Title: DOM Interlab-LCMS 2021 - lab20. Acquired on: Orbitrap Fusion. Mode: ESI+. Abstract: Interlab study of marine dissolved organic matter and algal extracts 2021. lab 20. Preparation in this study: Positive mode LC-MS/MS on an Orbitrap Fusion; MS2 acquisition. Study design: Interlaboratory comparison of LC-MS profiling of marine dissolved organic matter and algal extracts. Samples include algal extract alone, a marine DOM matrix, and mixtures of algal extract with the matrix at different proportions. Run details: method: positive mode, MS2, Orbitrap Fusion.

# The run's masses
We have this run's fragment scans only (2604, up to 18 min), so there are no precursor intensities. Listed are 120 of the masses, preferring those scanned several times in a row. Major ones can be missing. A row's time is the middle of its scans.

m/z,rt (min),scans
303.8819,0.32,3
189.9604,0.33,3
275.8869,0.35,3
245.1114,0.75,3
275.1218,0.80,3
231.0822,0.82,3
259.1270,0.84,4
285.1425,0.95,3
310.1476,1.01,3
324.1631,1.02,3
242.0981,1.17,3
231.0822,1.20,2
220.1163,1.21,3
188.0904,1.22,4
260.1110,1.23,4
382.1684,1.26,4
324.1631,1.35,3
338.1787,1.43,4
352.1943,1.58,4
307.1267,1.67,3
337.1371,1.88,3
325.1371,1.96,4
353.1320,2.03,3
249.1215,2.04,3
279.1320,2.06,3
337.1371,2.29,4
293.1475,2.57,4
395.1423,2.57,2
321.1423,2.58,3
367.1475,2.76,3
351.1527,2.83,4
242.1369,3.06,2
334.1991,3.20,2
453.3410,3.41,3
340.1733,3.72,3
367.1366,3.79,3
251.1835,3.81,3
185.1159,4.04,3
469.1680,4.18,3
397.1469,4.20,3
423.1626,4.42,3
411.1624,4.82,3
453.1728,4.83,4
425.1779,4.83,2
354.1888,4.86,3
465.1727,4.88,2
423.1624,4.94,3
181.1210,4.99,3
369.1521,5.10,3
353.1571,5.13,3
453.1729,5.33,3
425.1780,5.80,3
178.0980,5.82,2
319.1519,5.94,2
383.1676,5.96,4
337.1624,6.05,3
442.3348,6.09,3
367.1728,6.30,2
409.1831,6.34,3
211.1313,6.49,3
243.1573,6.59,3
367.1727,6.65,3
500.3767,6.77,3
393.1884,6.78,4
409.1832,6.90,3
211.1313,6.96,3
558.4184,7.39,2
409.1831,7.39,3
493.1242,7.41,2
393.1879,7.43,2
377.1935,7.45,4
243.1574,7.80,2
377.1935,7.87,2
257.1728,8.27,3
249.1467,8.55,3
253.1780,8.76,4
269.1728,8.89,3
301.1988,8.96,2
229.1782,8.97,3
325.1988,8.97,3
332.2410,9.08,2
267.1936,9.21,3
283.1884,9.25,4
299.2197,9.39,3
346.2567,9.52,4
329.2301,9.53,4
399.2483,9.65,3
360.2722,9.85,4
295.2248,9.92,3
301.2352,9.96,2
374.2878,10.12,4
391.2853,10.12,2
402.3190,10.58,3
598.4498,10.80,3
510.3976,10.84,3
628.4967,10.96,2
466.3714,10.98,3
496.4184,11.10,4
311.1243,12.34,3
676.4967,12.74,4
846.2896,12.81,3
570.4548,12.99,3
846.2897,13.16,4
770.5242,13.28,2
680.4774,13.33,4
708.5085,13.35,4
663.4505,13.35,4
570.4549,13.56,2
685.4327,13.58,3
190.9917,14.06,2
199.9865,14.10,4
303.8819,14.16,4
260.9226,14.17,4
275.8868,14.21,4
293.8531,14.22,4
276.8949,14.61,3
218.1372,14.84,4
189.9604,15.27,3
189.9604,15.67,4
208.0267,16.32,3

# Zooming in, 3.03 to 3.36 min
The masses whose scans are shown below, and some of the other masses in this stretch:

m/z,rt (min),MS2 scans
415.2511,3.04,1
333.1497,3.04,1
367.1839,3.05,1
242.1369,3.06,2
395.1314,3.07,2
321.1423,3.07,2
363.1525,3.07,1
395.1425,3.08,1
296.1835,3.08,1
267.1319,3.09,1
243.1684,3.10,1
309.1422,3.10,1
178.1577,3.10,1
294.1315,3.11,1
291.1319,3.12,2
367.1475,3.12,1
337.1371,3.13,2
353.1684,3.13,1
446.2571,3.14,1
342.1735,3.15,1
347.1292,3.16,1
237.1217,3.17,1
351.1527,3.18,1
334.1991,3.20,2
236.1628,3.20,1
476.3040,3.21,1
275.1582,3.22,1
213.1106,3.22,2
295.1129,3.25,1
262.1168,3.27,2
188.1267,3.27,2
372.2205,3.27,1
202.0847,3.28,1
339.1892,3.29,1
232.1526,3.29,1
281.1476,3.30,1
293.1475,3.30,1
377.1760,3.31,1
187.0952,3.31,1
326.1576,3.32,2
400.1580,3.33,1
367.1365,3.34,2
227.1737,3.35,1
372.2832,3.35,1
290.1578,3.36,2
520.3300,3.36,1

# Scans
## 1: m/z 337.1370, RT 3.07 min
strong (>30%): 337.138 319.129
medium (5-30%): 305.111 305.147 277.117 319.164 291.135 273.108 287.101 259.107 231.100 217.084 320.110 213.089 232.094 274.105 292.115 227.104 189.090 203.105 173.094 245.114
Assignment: Ion formula probably C16H21N2O6+.
Assigned peaks: 173.094 C12H13O+; 189.090 C12H13O2+; 203.105 C13H15O2+; 213.089 C14H13O2+; 217.084 C13H13O3+; 227.104 C15H15O2+; 231.100 C14H15O3+; 232.094 C13H14NO3+; 274.105 C15H16NO4+; 277.117 C14H17N2O4+; 287.101 C15H15N2O4+; 292.115 C15H18NO5+; 305.111 C15H17N2O5+; 320.110 C16H18NO6+; 337.138 C16H21N2O6+ precursor

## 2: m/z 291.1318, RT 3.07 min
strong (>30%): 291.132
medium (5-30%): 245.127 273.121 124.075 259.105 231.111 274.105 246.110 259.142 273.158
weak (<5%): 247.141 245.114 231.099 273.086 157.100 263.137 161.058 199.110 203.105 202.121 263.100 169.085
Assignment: The ion is C15H19N2O4+.
Assigned peaks: 124.075 C7H10NO+; 157.100 C12H13+; 161.058 C10H9O2+; 169.085 C9H13O3+; 199.110 C14H15O+; 202.121 C13H16NO+; 203.105 C13H15O2+; 231.099 C14H15O3+; 231.111 C13H15N2O2+; 245.127 C14H17N2O2+; 246.110 C14H16NO3+; 247.141 C14H19N2O2+; 259.105 C14H15N2O3+; 263.100 C13H15N2O4+; 263.137 C14H19N2O3+; 273.121 C15H17N2O3+; 274.105 C15H16NO4+; 291.132 C15H19N2O4+ precursor

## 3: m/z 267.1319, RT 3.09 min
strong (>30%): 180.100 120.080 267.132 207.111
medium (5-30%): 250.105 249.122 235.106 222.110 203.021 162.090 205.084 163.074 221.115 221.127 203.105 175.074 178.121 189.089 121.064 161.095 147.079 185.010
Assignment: C13H19N2O4+; most likely C13H18N2O4 as [M+H]+. No structure assigned. Class: Carboxylic acids and derivatives.
Assigned peaks: 120.080 C8H10N+; 121.064 C8H9O+; 147.079 C10H11O+; 161.095 C11H13O+; 162.090 C10H12NO+; 163.074 C10H11O2+; 175.074 C11H11O2+; 178.121 C11H16NO+; 180.100 C10H14NO2+; 189.089 C12H13O2+; 205.084 C12H13O3+; 207.111 C11H15N2O2+; 221.127 C12H17N2O2+; 222.110 C12H16NO3+; 235.106 C12H15N2O3+; 249.122 C13H17N2O3+; 250.105 C13H16NO4+; 267.132 C13H19N2O4+ precursor
Candidates for C13H18N2O4 [M+H]+, with the chance of each: COC(=O)C(Cc1ccccc1)NC(=O)C(N)CO (in silico), p=19%; COC(=O)C(Cc1ccccc1)NC(=O)C(O)CN, p=4%; none of these, p=77%

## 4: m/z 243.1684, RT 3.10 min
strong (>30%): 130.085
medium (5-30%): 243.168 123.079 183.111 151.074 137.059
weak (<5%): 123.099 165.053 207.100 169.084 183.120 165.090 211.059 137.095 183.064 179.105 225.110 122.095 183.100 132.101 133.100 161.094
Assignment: Ion formula probably C12H23N2O3+.
Assigned peaks: 123.079 C8H11O+; 130.085 C6H12NO2+; 151.074 C9H11O2+; 165.090 C10H13O2+; 169.084 C9H13O3+; 183.111 C9H15N2O2+; 243.168 C12H23N2O3+ precursor

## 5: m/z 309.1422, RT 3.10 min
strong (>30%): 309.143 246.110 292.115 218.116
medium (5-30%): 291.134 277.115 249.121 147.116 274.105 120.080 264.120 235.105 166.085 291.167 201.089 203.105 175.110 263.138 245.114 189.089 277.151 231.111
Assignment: The ion is C15H21N2O5+.
Assigned peaks: 120.080 C8H10N+; 147.116 C11H15+; 166.085 C9H12NO2+; 175.110 C12H15O+; 189.089 C12H13O2+; 201.089 C13H13O2+; 203.105 C13H15O2+; 218.116 C13H16NO2+; 231.111 C13H15N2O2+; 235.105 C12H15N2O3+; 246.110 C14H16NO3+; 249.121 C13H17N2O3+; 264.120 C14H18NO4+; 274.105 C15H16NO4+; 277.115 C14H17N2O4+; 292.115 C15H18NO5+; 309.143 C15H21N2O5+ precursor

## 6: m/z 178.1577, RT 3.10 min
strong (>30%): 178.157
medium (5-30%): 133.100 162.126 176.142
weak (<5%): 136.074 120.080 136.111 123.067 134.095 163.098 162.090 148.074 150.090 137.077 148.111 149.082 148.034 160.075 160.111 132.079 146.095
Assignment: C12H20N+; most likely C12H19N as [M+H]+. No structure assigned. Class: Benzene and substituted derivatives.
Assigned peaks: 120.080 C8H10N+; 133.100 C10H13+; 134.095 C9H12N+; 136.111 C9H14N+; 148.111 C10H14N+; 162.126 C11H16N+; 178.157 C12H20N+ precursor
Candidates for C12H19N [M+H]+, with the chance of each: 2,6-Diisopropylaniline, CC(C)c1cccc(C(C)C)c1N, p=15%; none of these, p=85%

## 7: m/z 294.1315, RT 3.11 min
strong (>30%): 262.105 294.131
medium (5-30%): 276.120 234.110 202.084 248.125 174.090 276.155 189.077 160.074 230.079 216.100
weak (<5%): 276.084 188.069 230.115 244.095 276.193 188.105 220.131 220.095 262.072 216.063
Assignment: C15H20NO5+; most likely C15H19NO5 as [M+H]+. No structure assigned.
Assigned peaks: 160.074 C10H10NO+; 174.090 C11H12NO+; 188.069 C11H10NO2+; 202.084 C12H12NO2+; 216.100 C13H14NO2+; 230.079 C13H12NO3+; 234.110 C13H16NO3+; 248.125 C14H18NO3+; 262.105 C14H16NO4+; 276.120 C15H18NO4+; 294.131 C15H20NO5+ precursor

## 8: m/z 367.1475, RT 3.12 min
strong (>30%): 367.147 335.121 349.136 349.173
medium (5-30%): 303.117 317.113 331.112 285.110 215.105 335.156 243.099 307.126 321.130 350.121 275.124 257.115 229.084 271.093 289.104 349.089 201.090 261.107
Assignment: Ion formula probably C17H23N2O7+. The call may need more than this one scan.
Assigned peaks: 201.090 C13H13O2+; 215.105 C14H15O2+; 229.084 C14H13O3+; 243.099 C15H15O3+; 257.115 C16H17O3+; 271.093 C16H15O4+; 289.104 C16H17O5+; 307.126 C15H19N2O5+; 335.121 C16H19N2O6+; 349.136 C17H21N2O6+; 350.121 C17H20NO7+; 367.147 C17H23N2O7+ precursor

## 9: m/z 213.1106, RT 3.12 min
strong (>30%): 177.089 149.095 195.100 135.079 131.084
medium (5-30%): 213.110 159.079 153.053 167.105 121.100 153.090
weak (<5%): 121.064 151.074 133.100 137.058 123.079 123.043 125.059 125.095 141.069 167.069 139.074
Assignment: The ion is C11H17O4+.
Assigned peaks: 121.100 C9H13+; 131.084 C10H11+; 135.079 C9H11O+; 149.095 C10H13O+; 153.053 C8H9O3+; 153.090 C9H13O2+; 159.079 C11H11O+; 167.105 C10H15O2+; 177.089 C11H13O2+; 195.100 C11H15O3+; 213.110 C11H17O4+ precursor

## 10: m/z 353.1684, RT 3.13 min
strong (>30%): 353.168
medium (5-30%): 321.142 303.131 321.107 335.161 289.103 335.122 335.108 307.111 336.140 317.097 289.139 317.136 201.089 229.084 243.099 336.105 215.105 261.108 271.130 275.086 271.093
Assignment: Ion formula probably C17H25N2O6+. This scan alone may not settle the call.
Assigned peaks: 201.089 C13H13O2+; 215.105 C14H15O2+; 229.084 C14H13O3+; 243.099 C15H15O3+; 271.093 C16H15O4+; 303.131 C16H19N2O4+; 321.142 C16H21N2O5+; 336.140 C17H22NO6+; 353.168 C17H25N2O6+ precursor

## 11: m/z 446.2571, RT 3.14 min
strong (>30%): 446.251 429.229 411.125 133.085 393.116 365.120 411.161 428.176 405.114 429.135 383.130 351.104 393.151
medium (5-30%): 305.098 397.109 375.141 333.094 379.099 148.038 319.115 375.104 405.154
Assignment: Precursor loses NH3 to 429.229. By mass alone: 133.085 C6H13O3+. Often a marker: 133.085 (polyethylene glycol unit); isomers are possible.

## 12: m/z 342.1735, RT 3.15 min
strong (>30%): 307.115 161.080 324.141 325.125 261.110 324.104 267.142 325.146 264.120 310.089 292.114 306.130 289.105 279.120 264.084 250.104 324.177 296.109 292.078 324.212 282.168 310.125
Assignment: Precursor loses NH3 to 325.146, C2H5NO2 to 267.142. By mass alone: 161.080 C7H13O4+.

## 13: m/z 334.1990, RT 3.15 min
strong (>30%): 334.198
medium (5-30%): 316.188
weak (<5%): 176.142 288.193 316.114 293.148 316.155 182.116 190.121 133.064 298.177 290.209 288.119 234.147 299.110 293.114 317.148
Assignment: C19H28NO4+; most likely C19H27NO4 as [M+H]+. No structure assigned.
Assigned peaks: 133.064 C9H9O+; 176.142 C12H18N+; 182.116 C10H16NO2+; 190.121 C12H16NO+; 234.147 C14H20NO2+; 288.193 C18H26NO2+; 290.209 C18H28NO2+; 298.177 C19H24NO2+; 316.188 C19H26NO3+; 334.198 C19H28NO4+ precursor

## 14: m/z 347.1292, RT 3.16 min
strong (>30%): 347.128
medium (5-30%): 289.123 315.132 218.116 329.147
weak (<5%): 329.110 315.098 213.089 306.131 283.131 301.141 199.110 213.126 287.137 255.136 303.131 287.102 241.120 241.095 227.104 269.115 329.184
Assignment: Likely calcium adduct ion: CaC13H27N2O4S+.

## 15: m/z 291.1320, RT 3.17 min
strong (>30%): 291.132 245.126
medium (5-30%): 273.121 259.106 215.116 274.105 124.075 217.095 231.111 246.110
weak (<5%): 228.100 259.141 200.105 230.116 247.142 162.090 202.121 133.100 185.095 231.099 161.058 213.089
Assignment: The ion is C15H19N2O4+.
Assigned peaks: 124.075 C7H10NO+; 133.100 C10H13+; 161.058 C10H9O2+; 162.090 C10H12NO+; 185.095 C13H13O+; 200.105 C13H14NO+; 202.121 C13H16NO+; 213.089 C14H13O2+; 215.116 C13H15N2O+; 217.095 C12H13N2O2+; 228.100 C14H14NO2+; 230.116 C14H16NO2+; 231.099 C14H15O3+; 231.111 C13H15N2O2+; 245.126 C14H17N2O2+; 246.110 C14H16NO3+; 247.142 C14H19N2O2+; 259.106 C14H15N2O3+; 273.121 C15H17N2O3+; 274.105 C15H16NO4+; 291.132 C15H19N2O4+ precursor

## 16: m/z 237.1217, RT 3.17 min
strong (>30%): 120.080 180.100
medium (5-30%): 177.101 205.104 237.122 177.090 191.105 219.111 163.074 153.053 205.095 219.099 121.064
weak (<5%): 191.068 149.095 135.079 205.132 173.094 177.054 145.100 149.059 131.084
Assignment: [M+H]+ of C12H16N2O3; a weak lead is methyl (2S)-2-[(2-aminoacetyl)amino]-3-phenylpropanoate, COC(=O)C(Cc1ccccc1)NC(=O)CN or something close to it. Class: Carboxylic acids and derivatives.
Assigned peaks: 120.080 C8H10N+; 121.064 C8H9O+; 135.079 C9H11O+; 149.095 C10H13O+; 153.053 C8H9O3+; 163.074 C10H11O2+; 177.090 C11H13O2+; 177.101 C10H13N2O+; 180.100 C10H14NO2+; 191.068 C11H11O3+; 205.095 C11H13N2O2+; 219.111 C12H15N2O2+; 237.122 C12H17N2O3+ precursor

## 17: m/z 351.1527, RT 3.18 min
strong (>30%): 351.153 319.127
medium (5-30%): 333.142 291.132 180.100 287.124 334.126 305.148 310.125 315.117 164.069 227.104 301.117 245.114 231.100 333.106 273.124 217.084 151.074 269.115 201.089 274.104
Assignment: Ion formula probably C17H23N2O6+.
Assigned peaks: 151.074 C9H11O2+; 164.069 C9H10NO2+; 180.100 C10H14NO2+; 201.089 C13H13O2+; 217.084 C13H13O3+; 227.104 C15H15O2+; 231.100 C14H15O3+; 245.114 C15H17O3+; 291.132 C15H19N2O4+; 305.148 C16H21N2O4+; 310.125 C15H20NO6+; 319.127 C16H19N2O5+; 333.142 C17H21N2O5+; 334.126 C17H20NO6+; 351.153 C17H23N2O6+ precursor

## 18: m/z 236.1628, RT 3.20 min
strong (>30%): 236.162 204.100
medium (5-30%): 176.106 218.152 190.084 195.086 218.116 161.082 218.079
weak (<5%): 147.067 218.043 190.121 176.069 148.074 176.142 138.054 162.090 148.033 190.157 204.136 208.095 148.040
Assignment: Ion formula probably C14H22NO2+.

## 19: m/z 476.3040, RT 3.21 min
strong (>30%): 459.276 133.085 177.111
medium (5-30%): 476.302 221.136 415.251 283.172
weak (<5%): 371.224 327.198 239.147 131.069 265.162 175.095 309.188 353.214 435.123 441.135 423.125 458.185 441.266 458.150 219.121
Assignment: [M+NH4]+ of C20H42O11, probably decaethylene glycol, OCCOCCOCCOCCOCCOCCOCCOCCOCCOCCO. Class: Organooxygen compounds.
Assigned peaks: 133.085 C6H13O3+; 177.111 C8H17O4+; 221.136 C10H21O5+; 283.172 C12H27O7+; 371.224 C16H35O9+; 415.251 C18H39O10+; 459.276 C20H43O11+; 476.302 C20H46NO11+ precursor
Candidates for C20H42O11 [M+NH4]+, with the chance of each: decaethylene glycol, OCCOCCOCCOCCOCCOCCOCCOCCOCCOCCO, p=85%; none of these, p=15%

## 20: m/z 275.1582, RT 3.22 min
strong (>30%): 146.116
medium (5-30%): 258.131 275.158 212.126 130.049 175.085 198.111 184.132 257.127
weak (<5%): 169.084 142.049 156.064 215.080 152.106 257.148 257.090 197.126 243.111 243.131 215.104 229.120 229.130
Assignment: C12H23N2O5+; most likely C12H22N2O5 as [M+H]+. No structure assigned. Class: Carboxylic acids and derivatives.
Assigned peaks: 130.049 C5H8NO3+; 146.116 C7H16NO2+; 169.084 C9H13O3+; 175.085 C10H11N2O+; 184.132 C10H18NO2+; 198.111 C10H16NO3+; 212.126 C11H18NO3+; 258.131 C12H20NO5+; 275.158 C12H23N2O5+ precursor

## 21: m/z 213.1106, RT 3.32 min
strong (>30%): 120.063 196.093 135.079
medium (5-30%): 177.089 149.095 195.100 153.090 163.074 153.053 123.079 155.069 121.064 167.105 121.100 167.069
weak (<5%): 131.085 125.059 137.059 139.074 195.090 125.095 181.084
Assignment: Precursor loses H2O to 195.100, 2 H2O to 177.089, C2H4O2 to 153.090, CH2O2 + H2O to 149.095. By mass alone: 167.105 C10H15O2+, 155.069 C8H11O3+, 153.090 C9H13O2+, 153.053 C8H9O3+, 149.095 C10H13O+, 135.079 C9H11O+, 123.079 C8H11O+, 121.100 C9H13+.

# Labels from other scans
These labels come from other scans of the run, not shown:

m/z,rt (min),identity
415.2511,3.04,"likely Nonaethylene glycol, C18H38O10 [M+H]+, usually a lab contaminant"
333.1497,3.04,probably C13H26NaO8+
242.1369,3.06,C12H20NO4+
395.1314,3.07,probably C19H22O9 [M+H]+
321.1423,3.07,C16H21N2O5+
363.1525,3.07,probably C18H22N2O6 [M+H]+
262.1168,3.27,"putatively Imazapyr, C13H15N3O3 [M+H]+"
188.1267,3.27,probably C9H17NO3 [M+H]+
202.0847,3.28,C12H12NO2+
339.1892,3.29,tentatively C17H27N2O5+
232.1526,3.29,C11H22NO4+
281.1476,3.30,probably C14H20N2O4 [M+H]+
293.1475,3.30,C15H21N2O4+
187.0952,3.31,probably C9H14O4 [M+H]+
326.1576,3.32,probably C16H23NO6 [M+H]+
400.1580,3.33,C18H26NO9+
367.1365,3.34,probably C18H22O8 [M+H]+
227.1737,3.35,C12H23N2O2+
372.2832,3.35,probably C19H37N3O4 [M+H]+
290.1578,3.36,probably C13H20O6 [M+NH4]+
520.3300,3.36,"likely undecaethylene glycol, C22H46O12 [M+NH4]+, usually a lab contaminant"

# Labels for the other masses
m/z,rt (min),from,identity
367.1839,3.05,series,"probably a PEG-type polymer or detergent, one of a series with steps of C2H4O"
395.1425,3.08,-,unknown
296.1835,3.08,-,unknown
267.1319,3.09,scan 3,probably C13H18N2O4 [M+H]+
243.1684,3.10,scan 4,tentatively C12H23N2O3+
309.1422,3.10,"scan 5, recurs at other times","C15H21N2O5+ (perhaps background, or a peak's tail)"
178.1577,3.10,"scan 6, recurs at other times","probably C12H19N [M+H]+ (perhaps background, or a peak's tail)"
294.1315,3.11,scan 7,probably C15H19NO5 [M+H]+
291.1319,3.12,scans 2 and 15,C15H19N2O4+
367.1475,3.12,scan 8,tentatively C17H23N2O7+
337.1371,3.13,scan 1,tentatively C16H21N2O6+
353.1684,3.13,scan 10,tentatively C17H25N2O6+
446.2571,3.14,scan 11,unknown
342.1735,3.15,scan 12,unknown
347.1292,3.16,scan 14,probably a calcium adduct ion
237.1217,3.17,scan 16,"tentatively methyl (2S)-2-[(2-aminoacetyl)amino]-3-phenylpropanoate or an isomer, C12H16N2O3 [M+H]+"
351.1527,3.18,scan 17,tentatively C17H23N2O6+
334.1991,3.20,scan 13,probably C19H27NO4 [M+H]+
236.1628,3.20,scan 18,tentatively C14H22NO2+
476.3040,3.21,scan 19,"likely decaethylene glycol, C20H42O11 [M+NH4]+, usually a lab contaminant"
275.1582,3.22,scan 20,probably C12H22N2O5 [M+H]+
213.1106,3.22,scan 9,C11H17O4+
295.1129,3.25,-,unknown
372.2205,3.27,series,"probably a PEG-type polymer or detergent, one of a series with steps of C2H4O"
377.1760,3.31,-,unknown